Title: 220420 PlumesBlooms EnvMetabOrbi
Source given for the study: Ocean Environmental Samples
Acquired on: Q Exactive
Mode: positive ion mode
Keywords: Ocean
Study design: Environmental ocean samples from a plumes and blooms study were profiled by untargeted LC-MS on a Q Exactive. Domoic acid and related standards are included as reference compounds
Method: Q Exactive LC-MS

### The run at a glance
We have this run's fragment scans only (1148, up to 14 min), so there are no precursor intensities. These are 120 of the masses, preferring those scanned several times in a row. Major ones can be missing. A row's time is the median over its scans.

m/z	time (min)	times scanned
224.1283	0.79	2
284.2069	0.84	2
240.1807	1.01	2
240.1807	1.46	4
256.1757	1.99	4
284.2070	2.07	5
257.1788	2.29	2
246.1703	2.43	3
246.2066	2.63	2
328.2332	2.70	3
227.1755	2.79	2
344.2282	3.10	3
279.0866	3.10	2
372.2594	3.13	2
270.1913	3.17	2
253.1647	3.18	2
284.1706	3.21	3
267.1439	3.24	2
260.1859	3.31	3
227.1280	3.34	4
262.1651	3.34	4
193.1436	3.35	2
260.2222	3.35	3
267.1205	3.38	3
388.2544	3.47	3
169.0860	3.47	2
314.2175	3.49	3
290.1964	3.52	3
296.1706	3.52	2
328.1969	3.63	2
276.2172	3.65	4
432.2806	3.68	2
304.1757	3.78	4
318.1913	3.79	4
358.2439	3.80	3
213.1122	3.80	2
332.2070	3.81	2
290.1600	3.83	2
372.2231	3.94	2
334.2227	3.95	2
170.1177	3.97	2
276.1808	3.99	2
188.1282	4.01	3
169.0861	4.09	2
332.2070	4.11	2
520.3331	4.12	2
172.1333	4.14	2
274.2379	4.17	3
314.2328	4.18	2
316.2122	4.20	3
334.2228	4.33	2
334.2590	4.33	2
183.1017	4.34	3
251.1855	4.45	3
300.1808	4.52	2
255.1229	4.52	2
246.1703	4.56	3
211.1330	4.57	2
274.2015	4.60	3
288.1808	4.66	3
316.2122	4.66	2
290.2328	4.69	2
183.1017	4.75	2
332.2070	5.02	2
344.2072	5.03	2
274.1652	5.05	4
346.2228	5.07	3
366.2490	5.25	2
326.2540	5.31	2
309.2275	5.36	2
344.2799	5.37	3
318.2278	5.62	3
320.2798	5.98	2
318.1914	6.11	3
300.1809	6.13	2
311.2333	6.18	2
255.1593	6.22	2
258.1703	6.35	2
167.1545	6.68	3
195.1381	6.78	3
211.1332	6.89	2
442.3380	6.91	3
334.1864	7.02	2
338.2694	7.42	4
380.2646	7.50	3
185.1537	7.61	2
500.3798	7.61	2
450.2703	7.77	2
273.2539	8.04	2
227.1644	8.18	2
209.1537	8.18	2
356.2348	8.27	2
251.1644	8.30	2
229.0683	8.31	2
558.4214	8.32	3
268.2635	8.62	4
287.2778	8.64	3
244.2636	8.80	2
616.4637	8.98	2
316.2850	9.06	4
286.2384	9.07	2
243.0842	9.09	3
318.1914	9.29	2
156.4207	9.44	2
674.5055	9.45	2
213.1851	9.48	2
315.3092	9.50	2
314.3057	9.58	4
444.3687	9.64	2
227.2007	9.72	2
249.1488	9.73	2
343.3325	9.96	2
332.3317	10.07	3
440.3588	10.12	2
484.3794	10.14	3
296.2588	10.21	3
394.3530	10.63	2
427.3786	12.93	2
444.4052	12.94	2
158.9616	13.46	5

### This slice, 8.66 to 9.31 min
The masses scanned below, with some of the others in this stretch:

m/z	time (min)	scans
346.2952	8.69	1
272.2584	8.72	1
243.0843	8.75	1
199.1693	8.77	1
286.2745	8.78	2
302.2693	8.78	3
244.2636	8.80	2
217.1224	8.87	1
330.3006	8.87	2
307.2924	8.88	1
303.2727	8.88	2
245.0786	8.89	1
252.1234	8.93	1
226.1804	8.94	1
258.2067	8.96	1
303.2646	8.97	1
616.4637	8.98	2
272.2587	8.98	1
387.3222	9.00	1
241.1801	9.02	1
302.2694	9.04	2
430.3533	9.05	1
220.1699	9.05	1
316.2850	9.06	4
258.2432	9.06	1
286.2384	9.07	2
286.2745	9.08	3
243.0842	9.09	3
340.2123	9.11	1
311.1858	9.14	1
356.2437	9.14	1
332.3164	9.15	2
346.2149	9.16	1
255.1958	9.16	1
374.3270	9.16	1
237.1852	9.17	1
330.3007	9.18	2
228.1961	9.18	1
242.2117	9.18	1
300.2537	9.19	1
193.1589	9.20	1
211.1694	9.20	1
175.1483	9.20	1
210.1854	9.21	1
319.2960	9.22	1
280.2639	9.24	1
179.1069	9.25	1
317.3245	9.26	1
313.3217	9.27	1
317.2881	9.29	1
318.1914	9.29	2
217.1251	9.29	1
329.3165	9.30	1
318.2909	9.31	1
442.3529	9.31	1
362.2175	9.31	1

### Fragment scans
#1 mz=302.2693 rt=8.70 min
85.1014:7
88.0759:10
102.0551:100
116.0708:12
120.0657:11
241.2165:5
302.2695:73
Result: Tentatively CCCCCCCCCCCCCNC(C(=O)O)C(C)O or a related isomer (C17H35NO3, [M+H]+).

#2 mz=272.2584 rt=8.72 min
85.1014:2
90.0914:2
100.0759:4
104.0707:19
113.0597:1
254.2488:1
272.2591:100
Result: [M+H]+ of C16H33NO2; probably 2-(Dodecyldimethylammonio)acetate, CCCCCCCCCCCC[N+](C)(C)CC(=O)[O-] or a near isomer.

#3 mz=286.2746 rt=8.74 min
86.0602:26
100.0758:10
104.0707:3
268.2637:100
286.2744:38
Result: Likely formula C17H35NO2 ([M+H]+, ion C17H36NO2+).

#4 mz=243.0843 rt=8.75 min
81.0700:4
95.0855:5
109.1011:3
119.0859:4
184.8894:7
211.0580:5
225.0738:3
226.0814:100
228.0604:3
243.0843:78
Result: Likely formula C15H14OS ([M+H]+, ion C15H15OS+).
Possible structures for C15H14OS [M+H]+ (probability):
- 9,9-dimethylthioxanthene 10-oxide, CC1(C)c2ccccc2S(=O)c2ccccc21 (0.10)
- 2,7-dimethyl-9H-thioxanthene 10-oxide, Cc1ccc2c(c1)Cc1cc(C)ccc1S2=O (0.07)
- 2-ethyl-8-methyldibenzothiophene 5-oxide, CCc1ccc2c(c1)-c1cc(C)ccc1S2=O (0.04)
- 1,2-dimethyl-9H-thioxanthene 10-oxide, Cc1ccc2c(c1C)Cc1ccccc1S2=O (0.04)
- other (0.75)

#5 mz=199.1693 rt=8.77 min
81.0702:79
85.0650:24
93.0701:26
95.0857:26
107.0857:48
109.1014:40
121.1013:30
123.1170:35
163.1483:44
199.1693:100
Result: Composition C12H23O2+; not identified further.

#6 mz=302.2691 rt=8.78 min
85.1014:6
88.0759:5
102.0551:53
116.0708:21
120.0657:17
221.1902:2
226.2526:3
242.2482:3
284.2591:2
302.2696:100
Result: Tentatively CCCCCCCCCCCCCNC(C(=O)O)C(C)O or a related isomer (C17H35NO3, [M+H]+).

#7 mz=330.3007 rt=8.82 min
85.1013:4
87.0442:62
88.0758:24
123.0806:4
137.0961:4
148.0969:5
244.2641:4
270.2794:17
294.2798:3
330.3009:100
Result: Composition C19H40NO3+; not identified further.
Possible structures for C19H39NO3 [M+H]+ (probability):
- CCCCCCCCCCCCCN(CCO)CCOC(C)=O (in silico) (0.14)
- other (0.86)

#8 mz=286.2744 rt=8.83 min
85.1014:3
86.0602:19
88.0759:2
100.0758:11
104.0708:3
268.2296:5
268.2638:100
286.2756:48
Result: Likely formula C17H35NO2 ([M+H]+, ion C17H36NO2+).

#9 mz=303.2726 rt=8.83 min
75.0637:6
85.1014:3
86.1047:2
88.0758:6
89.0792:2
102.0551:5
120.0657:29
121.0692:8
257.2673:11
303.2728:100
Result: Precursor loses CH2O2 to 257.2673. Likely formula C17H35NO3 ([M+H]+, ion C17H36NO3+). The selected precursor is its M+1 isotope peak.

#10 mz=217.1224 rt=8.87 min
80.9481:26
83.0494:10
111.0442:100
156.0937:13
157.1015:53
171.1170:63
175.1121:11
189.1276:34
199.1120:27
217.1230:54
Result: Composition C14H17O2+; not identified further.

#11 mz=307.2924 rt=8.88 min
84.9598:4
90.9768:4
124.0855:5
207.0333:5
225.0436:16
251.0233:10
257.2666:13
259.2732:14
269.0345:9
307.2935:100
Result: No formula scored well. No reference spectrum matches.

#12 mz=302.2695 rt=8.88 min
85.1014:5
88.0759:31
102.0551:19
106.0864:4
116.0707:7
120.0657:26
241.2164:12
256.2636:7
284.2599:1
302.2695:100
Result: Likely formula C17H35NO3 ([M+H]+, ion C17H36NO3+).
Possible structures for C17H35NO3 [M+H]+ (probability):
- CCCCCCCCCCCCCNC(C(=O)O)C(C)O (0.15)
- N,N-bis(2-hydroxyethyl)tridecanamide, CCCCCCCCCCCCC(=O)N(CCO)CCO (0.06)
- other (0.79)

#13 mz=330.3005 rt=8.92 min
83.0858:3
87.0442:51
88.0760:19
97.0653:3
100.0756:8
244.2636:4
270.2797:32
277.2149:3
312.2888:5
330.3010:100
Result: Composition C19H40NO3+; not identified further.
Possible structures for C19H39NO3 [M+H]+ (probability):
- CCCCCCCCCCCCCN(CCO)CCOC(C)=O (in silico) (0.14)
- other (0.86)

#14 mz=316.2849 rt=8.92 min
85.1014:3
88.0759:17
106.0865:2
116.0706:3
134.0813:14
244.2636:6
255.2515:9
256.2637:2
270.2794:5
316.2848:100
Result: Composition C18H38NO3+; not identified further.

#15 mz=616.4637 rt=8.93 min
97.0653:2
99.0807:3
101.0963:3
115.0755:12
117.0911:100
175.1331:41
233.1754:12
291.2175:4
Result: [M+NH4]+ of C30H62O11: PPG (10), CC(O)COC(C)COC(C)COC(C)COC(C)COC(C)COC(C)COC(C)COC(C)COC(C)CO, or an isomer much like it. Class: Organooxygen compounds.
Possible structures for C30H62O11 [M+NH4]+ (probability):
- PPG (10), CC(O)COC(C)COC(C)COC(C)COC(C)COC(C)COC(C)COC(C)COC(C)COC(C)CO (0.48)
- CC(O)COC(C)COC(C)COC(C)COC(C)COCC(C)OCC(C)OCC(C)OCC(C)OCC(C)O (0.10)
- other (0.42)

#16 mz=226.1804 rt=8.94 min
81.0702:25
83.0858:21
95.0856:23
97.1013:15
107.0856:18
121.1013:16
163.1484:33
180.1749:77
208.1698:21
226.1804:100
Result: Level 3: related to the [M+H-H2O]+ ion of Brassylic acid, O=C(O)CCCCCCCCCCCC(=O)O, with +HN -O (-0.9840 Da). (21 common, 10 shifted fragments) That gives C13H24NO2+. Reads as O replaced by NH (such as acid to amide). Treat the relationship as a lead only.

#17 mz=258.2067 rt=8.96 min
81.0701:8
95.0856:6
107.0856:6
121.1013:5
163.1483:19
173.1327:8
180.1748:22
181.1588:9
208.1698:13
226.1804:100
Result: Composition C14H28NO3+; not identified further. Class: Fatty Acyls.

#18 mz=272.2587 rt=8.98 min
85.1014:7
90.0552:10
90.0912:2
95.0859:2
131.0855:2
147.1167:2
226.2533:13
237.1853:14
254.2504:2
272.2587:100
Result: Precursor loses CH2O2 to 226.2533. Likely formula C16H33NO2 ([M+H]+, ion C16H34NO2+).

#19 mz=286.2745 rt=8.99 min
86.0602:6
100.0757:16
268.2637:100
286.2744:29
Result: Precursor loses H2O to 268.2637. Likely formula C17H35NO2 ([M+H]+, ion C17H36NO2+).

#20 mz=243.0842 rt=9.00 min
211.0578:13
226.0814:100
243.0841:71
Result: Precursor loses CH4O to 211.0578. Ion formula probably C15H15OS+.
Possible structures for C15H14OS [M+H]+ (probability):
- 2-ethyl-8-methyldibenzothiophene 5-oxide, CCc1ccc2c(c1)-c1cc(C)ccc1S2=O (0.15)
- 9,9-dimethylthioxanthene 10-oxide, CC1(C)c2ccccc2S(=O)c2ccccc21 (0.11)
- 3-ethyl-7-methyldibenzothiophene 5-oxide, CCc1ccc2c(c1)S(=O)c1cc(C)ccc1-2 (0.04)
- other (0.70)

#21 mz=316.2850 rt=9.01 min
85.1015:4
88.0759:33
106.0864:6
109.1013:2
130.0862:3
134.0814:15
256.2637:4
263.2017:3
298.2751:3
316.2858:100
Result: Composition C18H38NO3+; not identified further.

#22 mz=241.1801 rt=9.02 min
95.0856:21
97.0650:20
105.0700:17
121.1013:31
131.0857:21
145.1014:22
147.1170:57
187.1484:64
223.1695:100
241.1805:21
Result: Precursor loses H2O to 223.1695, 3 H2O to 187.1484. Tentatively the lipid FA 14:2;O (C14H24O3, [M+H]+).

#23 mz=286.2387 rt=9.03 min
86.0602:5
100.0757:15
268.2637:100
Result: Ion formula probably C16H32NO3+. This scan alone may not settle the call. Much of the strong signal is not assigned to this ion.

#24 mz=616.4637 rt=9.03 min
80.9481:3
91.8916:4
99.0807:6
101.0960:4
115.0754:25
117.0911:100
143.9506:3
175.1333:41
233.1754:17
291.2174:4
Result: [M+NH4]+ of C30H62O11: PPG (10), CC(O)COC(C)COC(C)COC(C)COC(C)COC(C)COC(C)COC(C)COC(C)COC(C)CO, or an isomer much like it.
Possible structures for C30H62O11 [M+NH4]+ (probability):
- PPG (10), CC(O)COC(C)COC(C)COC(C)COC(C)COC(C)COC(C)COC(C)COC(C)COC(C)CO (0.48)
- CC(O)COC(C)COC(C)COC(C)COC(C)COCC(C)OCC(C)OCC(C)OCC(C)OCC(C)O (0.10)
- other (0.42)

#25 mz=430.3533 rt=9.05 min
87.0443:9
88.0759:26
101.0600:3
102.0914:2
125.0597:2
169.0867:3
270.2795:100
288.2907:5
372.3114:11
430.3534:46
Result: Ion formula probably C24H48NO5+.

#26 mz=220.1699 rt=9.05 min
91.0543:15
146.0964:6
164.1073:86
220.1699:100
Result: Likely formula C14H21NO ([M+H]+, ion C14H22NO+).

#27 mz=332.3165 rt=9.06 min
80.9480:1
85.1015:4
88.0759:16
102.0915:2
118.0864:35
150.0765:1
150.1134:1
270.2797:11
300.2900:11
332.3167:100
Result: Composition C19H42NO3+; not identified further.

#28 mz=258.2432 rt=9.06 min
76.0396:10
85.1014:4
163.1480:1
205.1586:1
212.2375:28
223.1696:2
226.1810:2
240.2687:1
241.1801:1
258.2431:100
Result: Likely formula C15H31NO2 ([M+H]+, ion C15H32NO2+).
Possible structures for C15H31NO2 [M+H]+ (probability):
- 2-(tridecylamino)acetic acid, CCCCCCCCCCCCCNCC(=O)O (0.21)
- other (0.79)

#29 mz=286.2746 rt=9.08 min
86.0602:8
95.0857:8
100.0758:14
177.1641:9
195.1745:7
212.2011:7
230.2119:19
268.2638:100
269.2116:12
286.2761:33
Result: Likely formula C17H35NO2 ([M+H]+, ion C17H36NO2+).

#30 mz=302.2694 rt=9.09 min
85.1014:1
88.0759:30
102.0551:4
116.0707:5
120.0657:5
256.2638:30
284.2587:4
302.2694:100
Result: Likely formula C17H35NO3 ([M+H]+, ion C17H36NO3+).

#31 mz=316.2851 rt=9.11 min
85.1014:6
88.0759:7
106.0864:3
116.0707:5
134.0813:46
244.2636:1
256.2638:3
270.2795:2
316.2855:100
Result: Composition C18H38NO3+; not identified further.

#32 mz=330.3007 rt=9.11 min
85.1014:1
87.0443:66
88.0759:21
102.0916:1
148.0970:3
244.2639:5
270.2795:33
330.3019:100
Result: Composition C19H40NO3+; not identified further.
Possible structures for C19H39NO3 [M+H]+ (probability):
- CCCCCCCCCCCCCN(CCO)CCOC(C)=O (in silico) (0.14)
- other (0.86)

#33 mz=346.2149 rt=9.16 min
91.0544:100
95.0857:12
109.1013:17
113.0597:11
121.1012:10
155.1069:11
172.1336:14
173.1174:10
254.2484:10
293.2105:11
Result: Small ions: 172.1336 C9H18NO2+, 113.0597 C6H9O2+, 109.1013 C8H13+, 95.0857 C7H11+, 91.0544 C7H7+. No formula scored well. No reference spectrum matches.

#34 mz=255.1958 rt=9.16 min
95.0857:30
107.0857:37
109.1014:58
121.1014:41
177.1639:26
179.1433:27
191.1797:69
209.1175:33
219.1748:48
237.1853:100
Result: Composition C15H27O3+; not identified further.

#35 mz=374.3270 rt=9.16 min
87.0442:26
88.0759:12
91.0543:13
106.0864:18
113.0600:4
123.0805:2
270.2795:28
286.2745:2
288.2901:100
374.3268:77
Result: Ion formula probably C21H44NO4+.

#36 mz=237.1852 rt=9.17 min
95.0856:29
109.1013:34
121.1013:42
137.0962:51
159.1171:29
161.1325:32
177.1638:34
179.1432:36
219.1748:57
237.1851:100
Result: Composition C15H25O2+; not identified further. Class: Prenol lipids.

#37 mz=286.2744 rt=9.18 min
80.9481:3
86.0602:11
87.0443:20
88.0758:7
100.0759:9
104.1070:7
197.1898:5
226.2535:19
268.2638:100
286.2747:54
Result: Composition C17H36NO2+; not identified further.

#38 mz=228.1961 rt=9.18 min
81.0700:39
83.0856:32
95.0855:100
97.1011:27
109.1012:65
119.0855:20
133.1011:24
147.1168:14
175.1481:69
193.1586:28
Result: Composition C13H26NO2+; not identified further.

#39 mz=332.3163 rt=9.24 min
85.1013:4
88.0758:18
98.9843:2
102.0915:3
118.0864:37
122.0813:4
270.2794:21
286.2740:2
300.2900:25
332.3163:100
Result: Composition C19H42NO3+; not identified further.

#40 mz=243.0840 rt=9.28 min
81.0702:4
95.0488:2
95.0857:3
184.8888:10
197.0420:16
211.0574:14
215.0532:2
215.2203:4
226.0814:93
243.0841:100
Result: Precursor loses CH4O to 211.0574, C2H6O to 197.0420. Likely formula C15H14OS ([M+H]+, ion C15H15OS+).
Possible structures for C15H14OS [M+H]+ (probability):
- 9,9-dimethylthioxanthene 10-oxide, CC1(C)c2ccccc2S(=O)c2ccccc21 (0.10)
- 2,7-dimethyl-9H-thioxanthene 10-oxide, Cc1ccc2c(c1)Cc1cc(C)ccc1S2=O (0.07)
- 2-ethyl-8-methyldibenzothiophene 5-oxide, CCc1ccc2c(c1)-c1cc(C)ccc1S2=O (0.04)
- 1,2-dimethyl-9H-thioxanthene 10-oxide, Cc1ccc2c(c1C)Cc1ccccc1S2=O (0.04)
- other (0.75)

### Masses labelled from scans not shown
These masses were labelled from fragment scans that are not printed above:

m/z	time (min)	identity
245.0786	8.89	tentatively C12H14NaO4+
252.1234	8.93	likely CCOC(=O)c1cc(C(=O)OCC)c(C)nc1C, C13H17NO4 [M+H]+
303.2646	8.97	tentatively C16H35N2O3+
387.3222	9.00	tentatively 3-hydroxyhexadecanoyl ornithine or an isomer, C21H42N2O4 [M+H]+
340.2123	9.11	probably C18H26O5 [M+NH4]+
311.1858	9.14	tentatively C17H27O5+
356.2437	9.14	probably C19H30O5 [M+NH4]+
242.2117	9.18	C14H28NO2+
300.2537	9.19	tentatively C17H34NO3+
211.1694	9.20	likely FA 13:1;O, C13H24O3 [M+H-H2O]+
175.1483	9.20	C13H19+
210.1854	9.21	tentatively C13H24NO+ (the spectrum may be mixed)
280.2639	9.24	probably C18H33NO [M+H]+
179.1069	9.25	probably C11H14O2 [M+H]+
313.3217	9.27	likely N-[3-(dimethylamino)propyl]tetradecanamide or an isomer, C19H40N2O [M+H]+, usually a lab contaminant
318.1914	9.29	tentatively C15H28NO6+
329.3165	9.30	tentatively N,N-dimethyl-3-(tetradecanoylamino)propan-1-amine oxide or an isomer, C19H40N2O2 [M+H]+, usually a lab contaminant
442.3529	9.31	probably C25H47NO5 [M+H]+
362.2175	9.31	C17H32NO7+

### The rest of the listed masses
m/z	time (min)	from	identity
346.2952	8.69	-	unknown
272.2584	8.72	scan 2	likely 2-(Dodecyldimethylammonio)acetate or an isomer, C16H33NO2 [M+H]+, usually a lab contaminant
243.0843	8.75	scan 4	probably C15H14OS [M+H]+
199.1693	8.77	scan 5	C12H23O2+
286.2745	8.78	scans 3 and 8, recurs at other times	probably C17H35NO2 [M+H]+ (perhaps background, or a peak's tail)
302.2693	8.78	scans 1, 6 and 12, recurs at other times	tentatively CCCCCCCCCCCCCNC(C(=O)O)C(C)O or an isomer, C17H35NO3 [M+H]+ (perhaps background, or a peak's tail)
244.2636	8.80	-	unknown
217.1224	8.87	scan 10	C14H17O2+
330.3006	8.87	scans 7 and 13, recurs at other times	C19H40NO3+ (perhaps background, or a peak's tail)
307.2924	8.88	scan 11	unknown
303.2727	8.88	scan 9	perhaps an isotope peak of C17H36NO3+
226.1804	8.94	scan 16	C13H24NO2+
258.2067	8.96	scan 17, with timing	probably [M+NH4]+ of the molecule that gives 241.1801 (tentatively FA 14:2;O)
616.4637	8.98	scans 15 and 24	PPG (10) or an isomer, C30H62O11 [M+NH4]+, usually a lab contaminant
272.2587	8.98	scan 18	probably C16H33NO2 [M+H]+
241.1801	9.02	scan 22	tentatively FA 14:2;O, C14H24O3 [M+H]+
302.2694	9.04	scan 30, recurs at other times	probably C17H35NO3 [M+H]+ (perhaps background, or a peak's tail)
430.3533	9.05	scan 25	tentatively C24H48NO5+
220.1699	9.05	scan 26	probably C14H21NO [M+H]+
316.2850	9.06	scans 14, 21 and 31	C18H38NO3+
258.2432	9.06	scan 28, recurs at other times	probably C15H31NO2 [M+H]+ (perhaps background, or a peak's tail)
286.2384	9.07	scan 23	tentatively C16H32NO3+ (the spectrum may be mixed)
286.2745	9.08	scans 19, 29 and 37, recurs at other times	probably C17H35NO2 [M+H]+ (perhaps background, or a peak's tail)
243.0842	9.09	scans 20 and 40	probably C15H14OS [M+H]+
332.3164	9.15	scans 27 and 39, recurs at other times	C19H42NO3+ (perhaps background, or a peak's tail)
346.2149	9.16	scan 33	unknown
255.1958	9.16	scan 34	C15H27O3+
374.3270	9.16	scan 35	tentatively C21H44NO4+
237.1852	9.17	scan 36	C15H25O2+
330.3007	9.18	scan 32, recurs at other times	C19H40NO3+ (perhaps background, or a peak's tail)
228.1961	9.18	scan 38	C13H26NO2+
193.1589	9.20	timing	probably [M+H-2H2O]+ of the molecule that gives 211.1694 (likely FA 13:1;O)
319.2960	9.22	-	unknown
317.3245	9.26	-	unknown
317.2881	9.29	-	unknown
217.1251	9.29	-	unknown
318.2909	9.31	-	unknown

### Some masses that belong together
- At 9.02 min, 2 masses probably come from one molecule, tentatively FA 14:2;O (C14H24O3): 241.1801 [M+H]+ and 258.2067 [M+NH4]+.
- At 9.20 min, 2 masses probably come from one molecule, likely FA 13:1;O (C13H24O3): 211.1694 [M+H-H2O]+ and 193.1589 [M+H-2H2O]+.